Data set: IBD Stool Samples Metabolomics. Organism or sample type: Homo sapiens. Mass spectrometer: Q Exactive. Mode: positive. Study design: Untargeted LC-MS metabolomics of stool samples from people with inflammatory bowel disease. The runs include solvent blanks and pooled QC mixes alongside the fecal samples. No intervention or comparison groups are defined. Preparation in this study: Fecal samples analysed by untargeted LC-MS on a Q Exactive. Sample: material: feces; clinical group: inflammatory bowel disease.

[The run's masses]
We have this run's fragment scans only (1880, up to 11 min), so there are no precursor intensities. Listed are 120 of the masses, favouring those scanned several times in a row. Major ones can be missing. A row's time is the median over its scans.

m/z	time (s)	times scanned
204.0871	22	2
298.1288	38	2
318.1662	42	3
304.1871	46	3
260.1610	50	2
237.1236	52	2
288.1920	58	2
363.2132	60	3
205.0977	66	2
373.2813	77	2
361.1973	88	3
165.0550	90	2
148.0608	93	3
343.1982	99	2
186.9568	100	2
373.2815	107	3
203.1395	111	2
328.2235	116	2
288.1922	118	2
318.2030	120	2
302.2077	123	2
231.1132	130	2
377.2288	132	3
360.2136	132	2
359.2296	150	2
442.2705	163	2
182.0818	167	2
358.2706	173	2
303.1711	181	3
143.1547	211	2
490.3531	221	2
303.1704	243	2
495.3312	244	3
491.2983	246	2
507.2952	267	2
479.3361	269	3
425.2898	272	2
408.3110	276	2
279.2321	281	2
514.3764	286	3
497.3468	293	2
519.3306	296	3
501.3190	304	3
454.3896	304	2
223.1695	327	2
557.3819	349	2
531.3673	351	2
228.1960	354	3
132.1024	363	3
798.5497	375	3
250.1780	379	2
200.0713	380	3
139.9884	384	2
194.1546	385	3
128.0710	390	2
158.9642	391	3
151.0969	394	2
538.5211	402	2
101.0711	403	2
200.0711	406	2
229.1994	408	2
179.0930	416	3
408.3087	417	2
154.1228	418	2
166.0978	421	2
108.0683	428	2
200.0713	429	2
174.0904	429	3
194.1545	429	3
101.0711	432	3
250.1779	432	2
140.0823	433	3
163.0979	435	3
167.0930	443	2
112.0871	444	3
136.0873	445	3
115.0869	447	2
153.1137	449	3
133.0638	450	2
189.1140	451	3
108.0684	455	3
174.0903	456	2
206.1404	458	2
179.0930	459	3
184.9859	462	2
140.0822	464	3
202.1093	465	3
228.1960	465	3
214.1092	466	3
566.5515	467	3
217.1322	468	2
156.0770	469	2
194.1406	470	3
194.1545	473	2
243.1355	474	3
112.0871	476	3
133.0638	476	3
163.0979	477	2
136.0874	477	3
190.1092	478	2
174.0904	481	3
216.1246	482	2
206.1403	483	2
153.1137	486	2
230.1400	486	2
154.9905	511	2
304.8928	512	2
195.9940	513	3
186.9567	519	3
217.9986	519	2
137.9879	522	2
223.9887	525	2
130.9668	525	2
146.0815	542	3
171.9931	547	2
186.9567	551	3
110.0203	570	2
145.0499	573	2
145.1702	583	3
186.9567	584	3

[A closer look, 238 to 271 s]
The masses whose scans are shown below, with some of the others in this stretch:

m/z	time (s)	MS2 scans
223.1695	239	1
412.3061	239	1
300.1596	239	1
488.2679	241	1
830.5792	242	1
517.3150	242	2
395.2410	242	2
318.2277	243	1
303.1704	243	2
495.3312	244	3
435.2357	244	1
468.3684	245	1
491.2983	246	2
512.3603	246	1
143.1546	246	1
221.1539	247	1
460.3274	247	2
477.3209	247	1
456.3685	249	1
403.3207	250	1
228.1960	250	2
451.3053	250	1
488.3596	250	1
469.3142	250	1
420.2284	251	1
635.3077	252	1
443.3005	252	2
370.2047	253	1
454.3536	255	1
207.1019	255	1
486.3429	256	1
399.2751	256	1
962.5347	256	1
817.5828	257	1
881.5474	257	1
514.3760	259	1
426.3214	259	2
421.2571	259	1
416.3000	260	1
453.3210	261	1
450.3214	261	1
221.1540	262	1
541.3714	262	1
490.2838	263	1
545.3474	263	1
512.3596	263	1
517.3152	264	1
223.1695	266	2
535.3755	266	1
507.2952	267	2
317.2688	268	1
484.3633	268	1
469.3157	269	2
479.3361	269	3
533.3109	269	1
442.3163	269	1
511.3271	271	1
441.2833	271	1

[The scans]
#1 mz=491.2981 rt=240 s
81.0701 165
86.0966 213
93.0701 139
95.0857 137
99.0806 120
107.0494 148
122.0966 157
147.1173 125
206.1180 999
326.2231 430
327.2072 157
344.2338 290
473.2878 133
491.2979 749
Precursor loses H2O to 473.2878. By mass alone: 147.1173 C11H15+, 122.0966 C8H12N+, 107.0494 C7H7O+, 99.0806 C6H11O+, 95.0857 C7H11+, 93.0701 C7H9+, 86.0966 C5H12N+, 81.0701 C6H9+. Often a marker: 86.0966 (leucine or isoleucine immonium); isomers are possible.

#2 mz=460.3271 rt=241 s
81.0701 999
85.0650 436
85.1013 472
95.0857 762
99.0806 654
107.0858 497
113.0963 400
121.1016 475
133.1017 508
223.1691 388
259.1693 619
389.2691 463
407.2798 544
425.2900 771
Likely formula C24H42O7 ([M+NH4]+, ion C24H46NO7+). Confidence 0.97.
Peak formulas, by exact mass:
  81.0701 = C6H9+
  85.0650 = C5H9O+
  85.1013 = C6H13+
  95.0857 = C7H11+
  99.0806 = C6H11O+
  107.0858 = C8H11+
  113.0963 = C7H13O+
  121.1016 = C9H13+
  133.1017 = C10H13+
  223.1691 = C14H23O2+
  389.2691 = C24H37O4+
  407.2798 = C24H39O5+ loss of 2 H2O + NH3
  425.2900 = C24H41O6+ loss of H2O + NH3

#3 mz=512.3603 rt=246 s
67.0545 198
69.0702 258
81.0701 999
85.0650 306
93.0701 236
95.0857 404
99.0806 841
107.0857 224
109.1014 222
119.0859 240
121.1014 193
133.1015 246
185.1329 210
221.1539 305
Likely formula C28H46O7 ([M+NH4]+, ion C28H50NO7+). Confidence 0.90.
Ranked candidates for C28H46O7 [M+NH4]+:
  Pladienolide A, CCC(O)C(C)C1OC1CC(C)C=CC=C(C)C1OC(=O)CC(O)CCC(C)(O)C(O)C=CC1C, p=11%
  CCC(O)C(C)C1OC1CC(C)C=CC=CC1OC(=O)C(C)C(O)CCC(C)(O)C(O)C=CC1C, p=11%
  CC=CCCC(O)C1CCC(C(O)CCCCCC(=O)CCCCC2CC(CC(C)=O)C(=O)O2)O1, p=5%
  something else, p=73%
Peak formulas, by exact mass:
  67.0545 = C5H7+
  69.0702 = C5H9+
  81.0701 = C6H9+
  85.0650 = C5H9O+
  93.0701 = C7H9+
  95.0857 = C7H11+
  99.0806 = C6H11O+
  107.0857 = C8H11+
  109.1014 = C8H13+
  119.0859 = C9H11+
  121.1014 = C9H13+
  133.1015 = C10H13+
  185.1329 = C14H17+
  221.1539 = C14H21O2+

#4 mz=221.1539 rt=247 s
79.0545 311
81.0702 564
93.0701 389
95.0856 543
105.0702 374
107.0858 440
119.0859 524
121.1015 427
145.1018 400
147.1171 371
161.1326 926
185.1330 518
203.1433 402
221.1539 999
Ion formula C14H21O2+; adduct and structure open. Confidence 1.00.
Peak formulas, by exact mass:
  79.0545 = C6H7+
  81.0702 = C6H9+
  93.0701 = C7H9+
  95.0856 = C7H11+
  105.0702 = C8H9+
  107.0858 = C8H11+
  119.0859 = C9H11+
  121.1015 = C9H13+
  145.1018 = C11H13+ loss of C3H8O2
  147.1171 = C11H15+ loss of C3H6O2
  161.1326 = C12H17+ loss of C2H4O2
  185.1330 = C14H17+ loss of 2 H2O
  203.1433 = C14H19O+ loss of H2O
  221.1539 = C14H21O2+ (precursor)

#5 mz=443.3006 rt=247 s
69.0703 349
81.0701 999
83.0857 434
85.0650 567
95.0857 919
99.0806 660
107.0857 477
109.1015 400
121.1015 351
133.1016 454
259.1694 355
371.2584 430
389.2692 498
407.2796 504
Ion formula probably C24H43O7+. Confidence 0.56.
Peak formulas, by exact mass:
  69.0703 = C5H9+
  81.0701 = C6H9+
  83.0857 = C6H11+
  85.0650 = C5H9O+
  95.0857 = C7H11+
  99.0806 = C6H11O+
  107.0857 = C8H11+
  109.1015 = C8H13+
  121.1015 = C9H13+
  133.1016 = C10H13+
  371.2584 = C24H35O3+
  389.2692 = C24H37O4+ loss of 3 H2O
  407.2796 = C24H39O5+ loss of 2 H2O

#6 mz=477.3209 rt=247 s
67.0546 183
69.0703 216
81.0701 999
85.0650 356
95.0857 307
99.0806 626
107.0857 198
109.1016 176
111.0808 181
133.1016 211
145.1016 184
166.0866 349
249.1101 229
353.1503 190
Ion formula C28H45O6+; adduct and structure open. Confidence 1.00.
Peak formulas, by exact mass:
  67.0546 = C5H7+
  69.0703 = C5H9+
  81.0701 = C6H9+
  85.0650 = C5H9O+
  95.0857 = C7H11+
  99.0806 = C6H11O+
  107.0857 = C8H11+
  109.1016 = C8H13+
  111.0808 = C7H11O+
  133.1016 = C10H13+
  145.1016 = C11H13+

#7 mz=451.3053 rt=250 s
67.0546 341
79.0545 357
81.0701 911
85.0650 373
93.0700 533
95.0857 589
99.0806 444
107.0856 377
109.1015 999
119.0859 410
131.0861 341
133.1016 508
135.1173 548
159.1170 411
Ion formula C26H43O6+; adduct and structure open. Confidence 0.96.
Peak formulas, by exact mass:
  67.0546 = C5H7+
  79.0545 = C6H7+
  81.0701 = C6H9+
  85.0650 = C5H9O+
  93.0700 = C7H9+
  95.0857 = C7H11+
  99.0806 = C6H11O+
  107.0856 = C8H11+
  109.1015 = C8H13+
  119.0859 = C9H11+
  131.0861 = C10H11+
  133.1016 = C10H13+
  135.1173 = C10H15+
  159.1170 = C12H15+

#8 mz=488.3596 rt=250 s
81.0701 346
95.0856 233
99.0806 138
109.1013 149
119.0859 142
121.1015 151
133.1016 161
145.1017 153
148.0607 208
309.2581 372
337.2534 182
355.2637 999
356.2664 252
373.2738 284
Tentative formulas, best first: C26H50NO7+ 0.41. By mass alone: 148.0607 C5H10NO4+, 145.1017 C11H13+, 133.1016 C10H13+, 121.1015 C9H13+, 119.0859 C9H11+, 109.1013 C8H13+, 99.0806 C6H11O+, 95.0856 C7H11+, 81.0701 C6H9+.

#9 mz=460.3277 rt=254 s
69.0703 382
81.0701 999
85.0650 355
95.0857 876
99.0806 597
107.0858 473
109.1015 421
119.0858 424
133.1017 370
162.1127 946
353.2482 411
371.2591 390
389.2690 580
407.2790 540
Ion formula C24H46NO7+; adduct and structure open. Confidence 0.92.
Peak formulas, by exact mass:
  69.0703 = C5H9+
  81.0701 = C6H9+
  85.0650 = C5H9O+
  95.0857 = C7H11+
  99.0806 = C6H11O+
  107.0858 = C8H11+
  109.1015 = C8H13+
  119.0858 = C9H11+
  133.1017 = C10H13+
  162.1127 = C7H16NO3+
  371.2591 = C24H35O3+
  389.2690 = C24H37O4+
  407.2790 = C24H39O5+ loss of 2 H2O + NH3

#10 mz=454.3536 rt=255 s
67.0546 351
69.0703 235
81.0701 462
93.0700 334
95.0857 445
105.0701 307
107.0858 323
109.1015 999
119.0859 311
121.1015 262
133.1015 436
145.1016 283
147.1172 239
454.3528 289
Ion formula C26H48NO5+; adduct and structure open. Confidence 1.00.
Peak formulas, by exact mass:
  67.0546 = C5H7+
  69.0703 = C5H9+
  81.0701 = C6H9+
  93.0700 = C7H9+
  95.0857 = C7H11+
  105.0701 = C8H9+
  107.0858 = C8H11+
  109.1015 = C8H13+
  119.0859 = C9H11+
  121.1015 = C9H13+
  133.1015 = C10H13+
  145.1016 = C11H13+
  147.1172 = C11H15+
  454.3528 = C26H48NO5+ (precursor)

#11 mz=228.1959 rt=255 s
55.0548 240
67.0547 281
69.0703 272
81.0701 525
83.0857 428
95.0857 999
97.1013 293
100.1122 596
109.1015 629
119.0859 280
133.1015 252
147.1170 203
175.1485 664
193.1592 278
Ion formula C13H26NO2+; adduct and structure open. Confidence 1.00.
Peak formulas, by exact mass:
  55.0548 = C4H7+
  67.0547 = C5H7+
  69.0703 = C5H9+
  81.0701 = C6H9+
  83.0857 = C6H11+
  95.0857 = C7H11+
  97.1013 = C7H13+
  100.1122 = C6H14N+
  109.1015 = C8H13+
  119.0859 = C9H11+
  133.1015 = C10H13+
  147.1170 = C11H15+
  175.1485 = C13H19+ loss of 2 H2O + NH3
  193.1592 = C13H21O+ loss of H2O + NH3

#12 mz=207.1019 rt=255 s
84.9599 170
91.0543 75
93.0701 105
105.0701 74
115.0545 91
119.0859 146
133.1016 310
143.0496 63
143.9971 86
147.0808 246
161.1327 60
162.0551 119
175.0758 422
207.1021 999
Ion formula probably C12H15O3+. Possibly formed in the source. Confidence 0.70.
Peak formulas, by exact mass:
  91.0543 = C7H7+
  93.0701 = C7H9+
  105.0701 = C8H9+
  115.0545 = C9H7+ loss of C3H8O3
  119.0859 = C9H11+ loss of C3H4O3
  133.1016 = C10H13+ loss of C2H2O3
  143.0496 = C10H7O+
  147.0808 = C10H11O+ loss of C2H4O2
  175.0758 = C11H11O2+ loss of CH4O
  207.1021 = C12H15O3+ (precursor)

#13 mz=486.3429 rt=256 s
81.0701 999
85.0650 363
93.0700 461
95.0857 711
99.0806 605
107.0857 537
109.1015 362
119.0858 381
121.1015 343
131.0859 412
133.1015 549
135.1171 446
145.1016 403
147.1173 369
Ion formula probably C26H48NO7+. Confidence 0.77.
Peak formulas, by exact mass:
  81.0701 = C6H9+
  85.0650 = C5H9O+
  93.0700 = C7H9+
  95.0857 = C7H11+
  99.0806 = C6H11O+
  107.0857 = C8H11+
  109.1015 = C8H13+
  119.0858 = C9H11+
  121.1015 = C9H13+
  131.0859 = C10H11+
  133.1015 = C10H13+
  135.1171 = C10H15+
  145.1016 = C11H13+
  147.1173 = C11H15+

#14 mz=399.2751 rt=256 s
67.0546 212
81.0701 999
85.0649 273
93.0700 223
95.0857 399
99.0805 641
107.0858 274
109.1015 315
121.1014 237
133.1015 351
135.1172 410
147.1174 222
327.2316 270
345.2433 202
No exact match. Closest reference: a known compound, CC1CCC2(CO)C(C(=O)O)=CCCC2C1(C)CCC(CO)CCO ([M+H]+ 355.2479), shifted by +44.0262 (+C2H4O). Ion C22H39O6+, neutral C22H38O6. The scaffold is a hypothesis.
Peak formulas, by exact mass:
  67.0546 = C5H7+
  81.0701 = C6H9+
  85.0649 = C5H9O+
  93.0700 = C7H9+
  95.0857 = C7H11+
  107.0858 = C8H11+
  109.1015 = C8H13+
  121.1014 = C9H13+
  133.1015 = C10H13+
  135.1172 = C10H15+
  147.1174 = C11H15+
  327.2316 = C22H31O2+
  345.2433 = C22H33O3+ loss of 3 H2O

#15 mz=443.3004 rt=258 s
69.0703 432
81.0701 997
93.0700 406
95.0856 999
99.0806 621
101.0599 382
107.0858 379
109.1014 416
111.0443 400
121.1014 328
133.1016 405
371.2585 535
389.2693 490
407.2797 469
Formula C24H42O7 ([M+H]+), rings plus double bonds: 4. No structure assigned.
Peak formulas, by exact mass:
  69.0703 = C5H9+
  81.0701 = C6H9+
  93.0700 = C7H9+
  95.0856 = C7H11+
  99.0806 = C6H11O+
  101.0599 = C5H9O2+
  107.0858 = C8H11+
  109.1014 = C8H13+
  111.0443 = C6H7O2+
  121.1014 = C9H13+
  133.1016 = C10H13+
  371.2585 = C24H35O3+
  389.2693 = C24H37O4+ loss of 3 H2O
  407.2797 = C24H39O5+ loss of 2 H2O

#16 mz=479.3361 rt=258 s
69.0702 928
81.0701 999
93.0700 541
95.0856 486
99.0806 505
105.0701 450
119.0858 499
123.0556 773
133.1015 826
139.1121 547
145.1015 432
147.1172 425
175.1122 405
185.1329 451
Formula only (level 4): C28H46O6, [M+H]+.
Peak formulas, by exact mass:
  69.0702 = C5H9+
  81.0701 = C6H9+
  93.0700 = C7H9+
  95.0856 = C7H11+
  99.0806 = C6H11O+
  105.0701 = C8H9+
  119.0858 = C9H11+
  133.1015 = C10H13+
  139.1121 = C9H15O+
  145.1015 = C11H13+
  147.1172 = C11H15+
  175.1122 = C12H15O+
  185.1329 = C14H17+

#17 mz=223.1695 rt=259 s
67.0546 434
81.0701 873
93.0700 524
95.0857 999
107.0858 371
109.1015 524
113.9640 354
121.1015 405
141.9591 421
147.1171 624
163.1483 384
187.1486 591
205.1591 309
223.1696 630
Ion formula C14H23O2+; adduct and structure open. Confidence 1.00.
Peak formulas, by exact mass:
  67.0546 = C5H7+
  81.0701 = C6H9+
  93.0700 = C7H9+
  95.0857 = C7H11+
  107.0858 = C8H11+
  109.1015 = C8H13+
  121.1015 = C9H13+
  147.1171 = C11H15+ loss of C3H8O2
  163.1483 = C12H19+ loss of C2H4O2
  187.1486 = C14H19+ loss of 2 H2O
  205.1591 = C14H21O+ loss of H2O
  223.1696 = C14H23O2+ (precursor)

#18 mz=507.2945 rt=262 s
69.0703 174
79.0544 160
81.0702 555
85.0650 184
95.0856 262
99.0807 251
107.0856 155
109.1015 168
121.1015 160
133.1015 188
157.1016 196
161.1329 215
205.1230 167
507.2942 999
Ion formula probably C28H43O8+. This spectrum alone may not be enough to confirm it. Confidence 0.65.
Peak formulas, by exact mass:
  69.0703 = C5H9+
  79.0544 = C6H7+
  81.0702 = C6H9+
  85.0650 = C5H9O+
  95.0856 = C7H11+
  99.0807 = C6H11O+
  107.0856 = C8H11+
  109.1015 = C8H13+
  121.1015 = C9H13+
  133.1015 = C10H13+
  157.1016 = C12H13+
  161.1329 = C12H17+
  205.1230 = C13H17O2+
  507.2942 = C28H43O8+ (precursor)

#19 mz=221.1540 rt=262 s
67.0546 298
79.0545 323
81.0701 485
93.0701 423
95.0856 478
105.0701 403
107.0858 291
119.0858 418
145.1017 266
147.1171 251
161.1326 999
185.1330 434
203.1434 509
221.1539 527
Ion formula C14H21O2+; adduct and structure open. Confidence 1.00.
Peak formulas, by exact mass:
  67.0546 = C5H7+
  79.0545 = C6H7+
  81.0701 = C6H9+
  93.0701 = C7H9+
  95.0856 = C7H11+
  105.0701 = C8H9+
  107.0858 = C8H11+
  119.0858 = C9H11+
  145.1017 = C11H13+ loss of C3H8O2
  147.1171 = C11H15+ loss of C3H6O2
  161.1326 = C12H17+ loss of C2H4O2
  185.1330 = C14H17+ loss of 2 H2O
  203.1434 = C14H19O+ loss of H2O
  221.1539 = C14H21O2+ (precursor)

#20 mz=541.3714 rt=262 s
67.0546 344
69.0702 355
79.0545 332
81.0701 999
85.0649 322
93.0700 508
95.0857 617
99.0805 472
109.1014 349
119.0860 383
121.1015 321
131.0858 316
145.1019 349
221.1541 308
Tentative formulas, best first: C34H53O3S+ 0.76; C28H54NaO8+ 0.13. Assuming C34H53O3S+: assigned ions: 221.1541 C14H21O2+, 145.1019 C11H13+, 131.0858 C10H11+, 121.1015 C9H13+, 119.0860 C9H11+, 109.1014 C8H13+, 99.0805 C6H11O+, 95.0857 C7H11+, 93.0700 C7H9+, 85.0649 C5H9O+, 81.0701 C6H9+, 79.0545 C6H7+, 69.0702 C5H9+, 67.0546 C5H7+.

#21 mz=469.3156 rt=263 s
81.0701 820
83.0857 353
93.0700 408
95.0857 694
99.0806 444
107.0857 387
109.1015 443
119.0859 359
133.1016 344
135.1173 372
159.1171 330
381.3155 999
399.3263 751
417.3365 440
By mass alone: 159.1171 C12H15+, 135.1173 C10H15+, 133.1016 C10H13+, 119.0859 C9H11+, 109.1015 C8H13+, 107.0857 C8H11+, 99.0806 C6H11O+, 95.0857 C7H11+, 93.0700 C7H9+, 83.0857 C6H11+, 81.0701 C6H9+.

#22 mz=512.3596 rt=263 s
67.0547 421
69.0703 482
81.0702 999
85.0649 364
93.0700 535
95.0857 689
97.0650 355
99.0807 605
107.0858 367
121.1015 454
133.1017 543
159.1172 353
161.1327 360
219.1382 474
Likely formula C28H46O7 ([M+NH4]+, ion C28H50NO7+). Confidence 0.91.
Ranked candidates for C28H46O7 [M+NH4]+:
  Pladienolide A, CCC(O)C(C)C1OC1CC(C)C=CC=C(C)C1OC(=O)CC(O)CCC(C)(O)C(O)C=CC1C, p=11%
  CCC(O)C(C)C1OC1CC(C)C=CC=CC1OC(=O)C(C)C(O)CCC(C)(O)C(O)C=CC1C, p=11%
  CC=CCCC(O)C1CCC(C(O)CCCCCC(=O)CCCCC2CC(CC(C)=O)C(=O)O2)O1, p=5%
  something else, p=73%
Peak formulas, by exact mass:
  67.0547 = C5H7+
  69.0703 = C5H9+
  81.0702 = C6H9+
  85.0649 = C5H9O+
  93.0700 = C7H9+
  95.0857 = C7H11+
  97.0650 = C6H9O+
  99.0807 = C6H11O+
  107.0858 = C8H11+
  121.1015 = C9H13+
  133.1017 = C10H13+
  159.1172 = C12H15+
  161.1327 = C12H17+
  219.1382 = C14H19O2+

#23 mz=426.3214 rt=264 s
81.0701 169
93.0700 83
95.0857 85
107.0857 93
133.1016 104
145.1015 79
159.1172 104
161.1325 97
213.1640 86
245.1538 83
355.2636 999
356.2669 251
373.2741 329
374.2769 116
Level 3: C24H40O5 | [M+NH4]+ | cholic acid or isomer | CC(CCC(=O)O)C1CCC2C3C(O)CC4CC(O)CCC4(C)C3CC(O)C12C.
Peak formulas, by exact mass:
  81.0701 = C6H9+
  93.0700 = C7H9+
  95.0857 = C7H11+
  107.0857 = C8H11+
  133.1016 = C10H13+
  145.1015 = C11H13+
  159.1172 = C12H15+
  161.1325 = C12H17+
  213.1640 = C16H21+
  355.2636 = C24H35O2+
  373.2741 = C24H37O3+ loss of 2 H2O + NH3

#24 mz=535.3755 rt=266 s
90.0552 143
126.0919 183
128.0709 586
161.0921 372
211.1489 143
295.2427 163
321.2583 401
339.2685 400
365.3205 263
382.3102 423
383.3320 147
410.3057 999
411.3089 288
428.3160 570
Likely formula C30H50N2O6 ([M+H]+, ion C30H51N2O6+). Confidence 0.94.
Ranked candidates for C30H50N2O6 [M+H]+:
  CC(NC(=O)C(C)NC(=O)CCC(C)C1CCC2C3CCC4CC(O)CCC4(C)C3CC(O)C12C)C(=O)O (in silico), p=20%
  something else, p=80%
Peak formulas, by exact mass:
  90.0552 = C3H8NO2+
  126.0919 = C7H12NO+
  128.0709 = C6H10NO2+
  161.0921 = C6H13N2O3+
  211.1489 = C16H19+
  295.2427 = C22H31+
  339.2685 = C24H35O+
  365.3205 = C27H41+
  382.3102 = C26H40NO+
  383.3320 = C27H43O+
  410.3057 = C27H40NO2+
  428.3160 = C27H42NO3+

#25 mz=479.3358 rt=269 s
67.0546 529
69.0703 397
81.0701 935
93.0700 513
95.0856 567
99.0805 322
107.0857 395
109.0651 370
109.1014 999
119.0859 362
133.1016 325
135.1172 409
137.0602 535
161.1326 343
Likely formula C28H46O6 ([M+H]+, ion C28H47O6+). Confidence 0.83.
Peak formulas, by exact mass:
  67.0546 = C5H7+
  69.0703 = C5H9+
  81.0701 = C6H9+
  93.0700 = C7H9+
  95.0856 = C7H11+
  99.0805 = C6H11O+
  107.0857 = C8H11+
  109.0651 = C7H9O+
  109.1014 = C8H13+
  119.0859 = C9H11+
  133.1016 = C10H13+
  135.1172 = C10H15+
  137.0602 = C8H9O2+
  161.1326 = C12H17+

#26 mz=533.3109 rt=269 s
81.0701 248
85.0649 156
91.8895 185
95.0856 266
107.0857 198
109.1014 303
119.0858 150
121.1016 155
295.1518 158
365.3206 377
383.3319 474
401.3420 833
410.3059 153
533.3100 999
Ion formula probably C30H45O8+. Confidence 0.70.
Peak formulas, by exact mass:
  81.0701 = C6H9+
  85.0649 = C5H9O+
  95.0856 = C7H11+
  107.0857 = C8H11+
  109.1014 = C8H13+
  119.0858 = C9H11+
  121.1016 = C9H13+
  365.3206 = C27H41+
  383.3319 = C27H43O+
  401.3420 = C27H45O2+
  533.3100 = C30H45O8+ (precursor)

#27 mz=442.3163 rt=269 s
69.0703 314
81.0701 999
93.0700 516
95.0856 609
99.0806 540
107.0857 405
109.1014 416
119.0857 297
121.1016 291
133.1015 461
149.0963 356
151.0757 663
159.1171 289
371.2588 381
Likely formula C24H40O6 ([M+NH4]+, ion C24H44NO6+). Confidence 0.94.
Peak formulas, by exact mass:
  69.0703 = C5H9+
  81.0701 = C6H9+
  93.0700 = C7H9+
  95.0856 = C7H11+
  99.0806 = C6H11O+
  107.0857 = C8H11+
  109.1014 = C8H13+
  119.0857 = C9H11+
  121.1016 = C9H13+
  133.1015 = C10H13+
  149.0963 = C10H13O+
  151.0757 = C9H11O2+
  159.1171 = C12H15+
  371.2588 = C24H35O3+

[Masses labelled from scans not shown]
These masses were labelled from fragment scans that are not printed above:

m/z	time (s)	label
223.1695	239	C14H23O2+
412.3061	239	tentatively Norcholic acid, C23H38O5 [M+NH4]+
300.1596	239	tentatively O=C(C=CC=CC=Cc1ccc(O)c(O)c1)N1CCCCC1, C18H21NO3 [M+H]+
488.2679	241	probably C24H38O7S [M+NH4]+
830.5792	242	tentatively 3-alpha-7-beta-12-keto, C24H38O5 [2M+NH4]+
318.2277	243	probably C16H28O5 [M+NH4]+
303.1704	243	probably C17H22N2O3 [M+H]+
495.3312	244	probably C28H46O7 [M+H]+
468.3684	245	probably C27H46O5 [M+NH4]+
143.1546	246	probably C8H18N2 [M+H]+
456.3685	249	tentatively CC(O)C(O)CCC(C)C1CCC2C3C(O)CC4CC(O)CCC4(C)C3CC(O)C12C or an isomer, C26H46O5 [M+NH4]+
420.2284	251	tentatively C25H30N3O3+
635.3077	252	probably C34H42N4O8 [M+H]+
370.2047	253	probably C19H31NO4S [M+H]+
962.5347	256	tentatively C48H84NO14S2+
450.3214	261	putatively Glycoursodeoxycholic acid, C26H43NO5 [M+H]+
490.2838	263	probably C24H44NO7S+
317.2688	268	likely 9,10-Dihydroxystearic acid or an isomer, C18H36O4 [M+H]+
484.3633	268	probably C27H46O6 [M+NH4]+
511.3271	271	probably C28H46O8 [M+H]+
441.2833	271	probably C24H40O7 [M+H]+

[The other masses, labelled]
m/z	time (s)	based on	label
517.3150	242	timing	probably [M+Na]+ of the molecule that gives 512.3603 (C28H46O7)
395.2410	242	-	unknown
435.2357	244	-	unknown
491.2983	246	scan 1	unknown
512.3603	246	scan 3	probably C28H46O7 [M+NH4]+
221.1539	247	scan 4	C14H21O2+
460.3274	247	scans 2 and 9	probably C24H42O7 [M+NH4]+
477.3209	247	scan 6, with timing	probably [M+H-H2O]+ of the molecule that gives 495.3312 (C28H46O7)
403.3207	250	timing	probably [M+H-2H2O]+ of the molecule that gives 456.3685 (C26H46O5)
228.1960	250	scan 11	C13H26NO2+
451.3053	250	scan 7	C26H43O6+
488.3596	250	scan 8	unknown
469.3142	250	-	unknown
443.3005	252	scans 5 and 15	probably C24H42O7 [M+H]+
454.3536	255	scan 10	C26H48NO5+
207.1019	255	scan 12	tentatively C12H15O3+
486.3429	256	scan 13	tentatively C26H48NO7+
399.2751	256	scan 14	probably C22H38O6 [M+H]+
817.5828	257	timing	probably [2M+H]+ of the molecule that gives 426.3214 (tentatively cholic acid or an isomer)
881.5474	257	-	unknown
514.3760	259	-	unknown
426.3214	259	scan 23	tentatively cholic acid or an isomer, C24H40O5 [M+NH4]+
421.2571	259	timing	probably [M+Na]+ of the molecule that gives 399.2751 (C22H38O6)
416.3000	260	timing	probably [M+NH4]+ of the molecule that gives 399.2751 (C22H38O6)
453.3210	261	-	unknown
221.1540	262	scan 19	C14H21O2+
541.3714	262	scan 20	unknown
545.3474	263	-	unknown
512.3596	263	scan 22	probably C28H46O7 [M+NH4]+
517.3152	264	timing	probably [M+Na]+ of the molecule that gives 512.3596 (C28H46O7)
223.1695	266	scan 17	C14H23O2+
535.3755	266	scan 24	probably C30H50N2O6 [M+H]+
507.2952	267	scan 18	tentatively C28H43O8+
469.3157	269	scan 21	unknown
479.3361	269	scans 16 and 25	probably C28H46O6 [M+H]+
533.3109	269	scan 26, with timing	tentatively C30H45O8+, though it may just be [M+Na]+ of the molecule that gives 511.3271 (C28H46O8)
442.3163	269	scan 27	probably C24H40O6 [M+NH4]+

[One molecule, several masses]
- At 244 s, 2 masses probably come from one molecule, C28H46O7: 495.3312 [M+H]+ and 477.3209 [M+H-H2O]+.
- At 246 s, 2 masses probably come from one molecule, C28H46O7: 512.3603 [M+NH4]+ and 517.3150 [M+Na]+.
- At 249 s, 2 masses probably come from one molecule, tentatively CC(O)C(O)CCC(C)C1CCC2C3C(O)CC4CC(O)CCC4(C)C3CC(O)C12C or an isomer (C26H46O5): 456.3685 [M+NH4]+ and 403.3207 [M+H-2H2O]+.
- At 256 s, 3 masses probably come from one molecule, C22H38O6: 399.2751 [M+H]+, 421.2571 [M+Na]+ and 416.3000 [M+NH4]+.
- At 259 s, 2 masses probably come from one molecule, tentatively cholic acid or an isomer (C24H40O5): 426.3214 [M+NH4]+ and 817.5828 [2M+H]+.
- At 263 s, 2 masses probably come from one molecule, C28H46O7: 512.3596 [M+NH4]+ and 517.3152 [M+Na]+.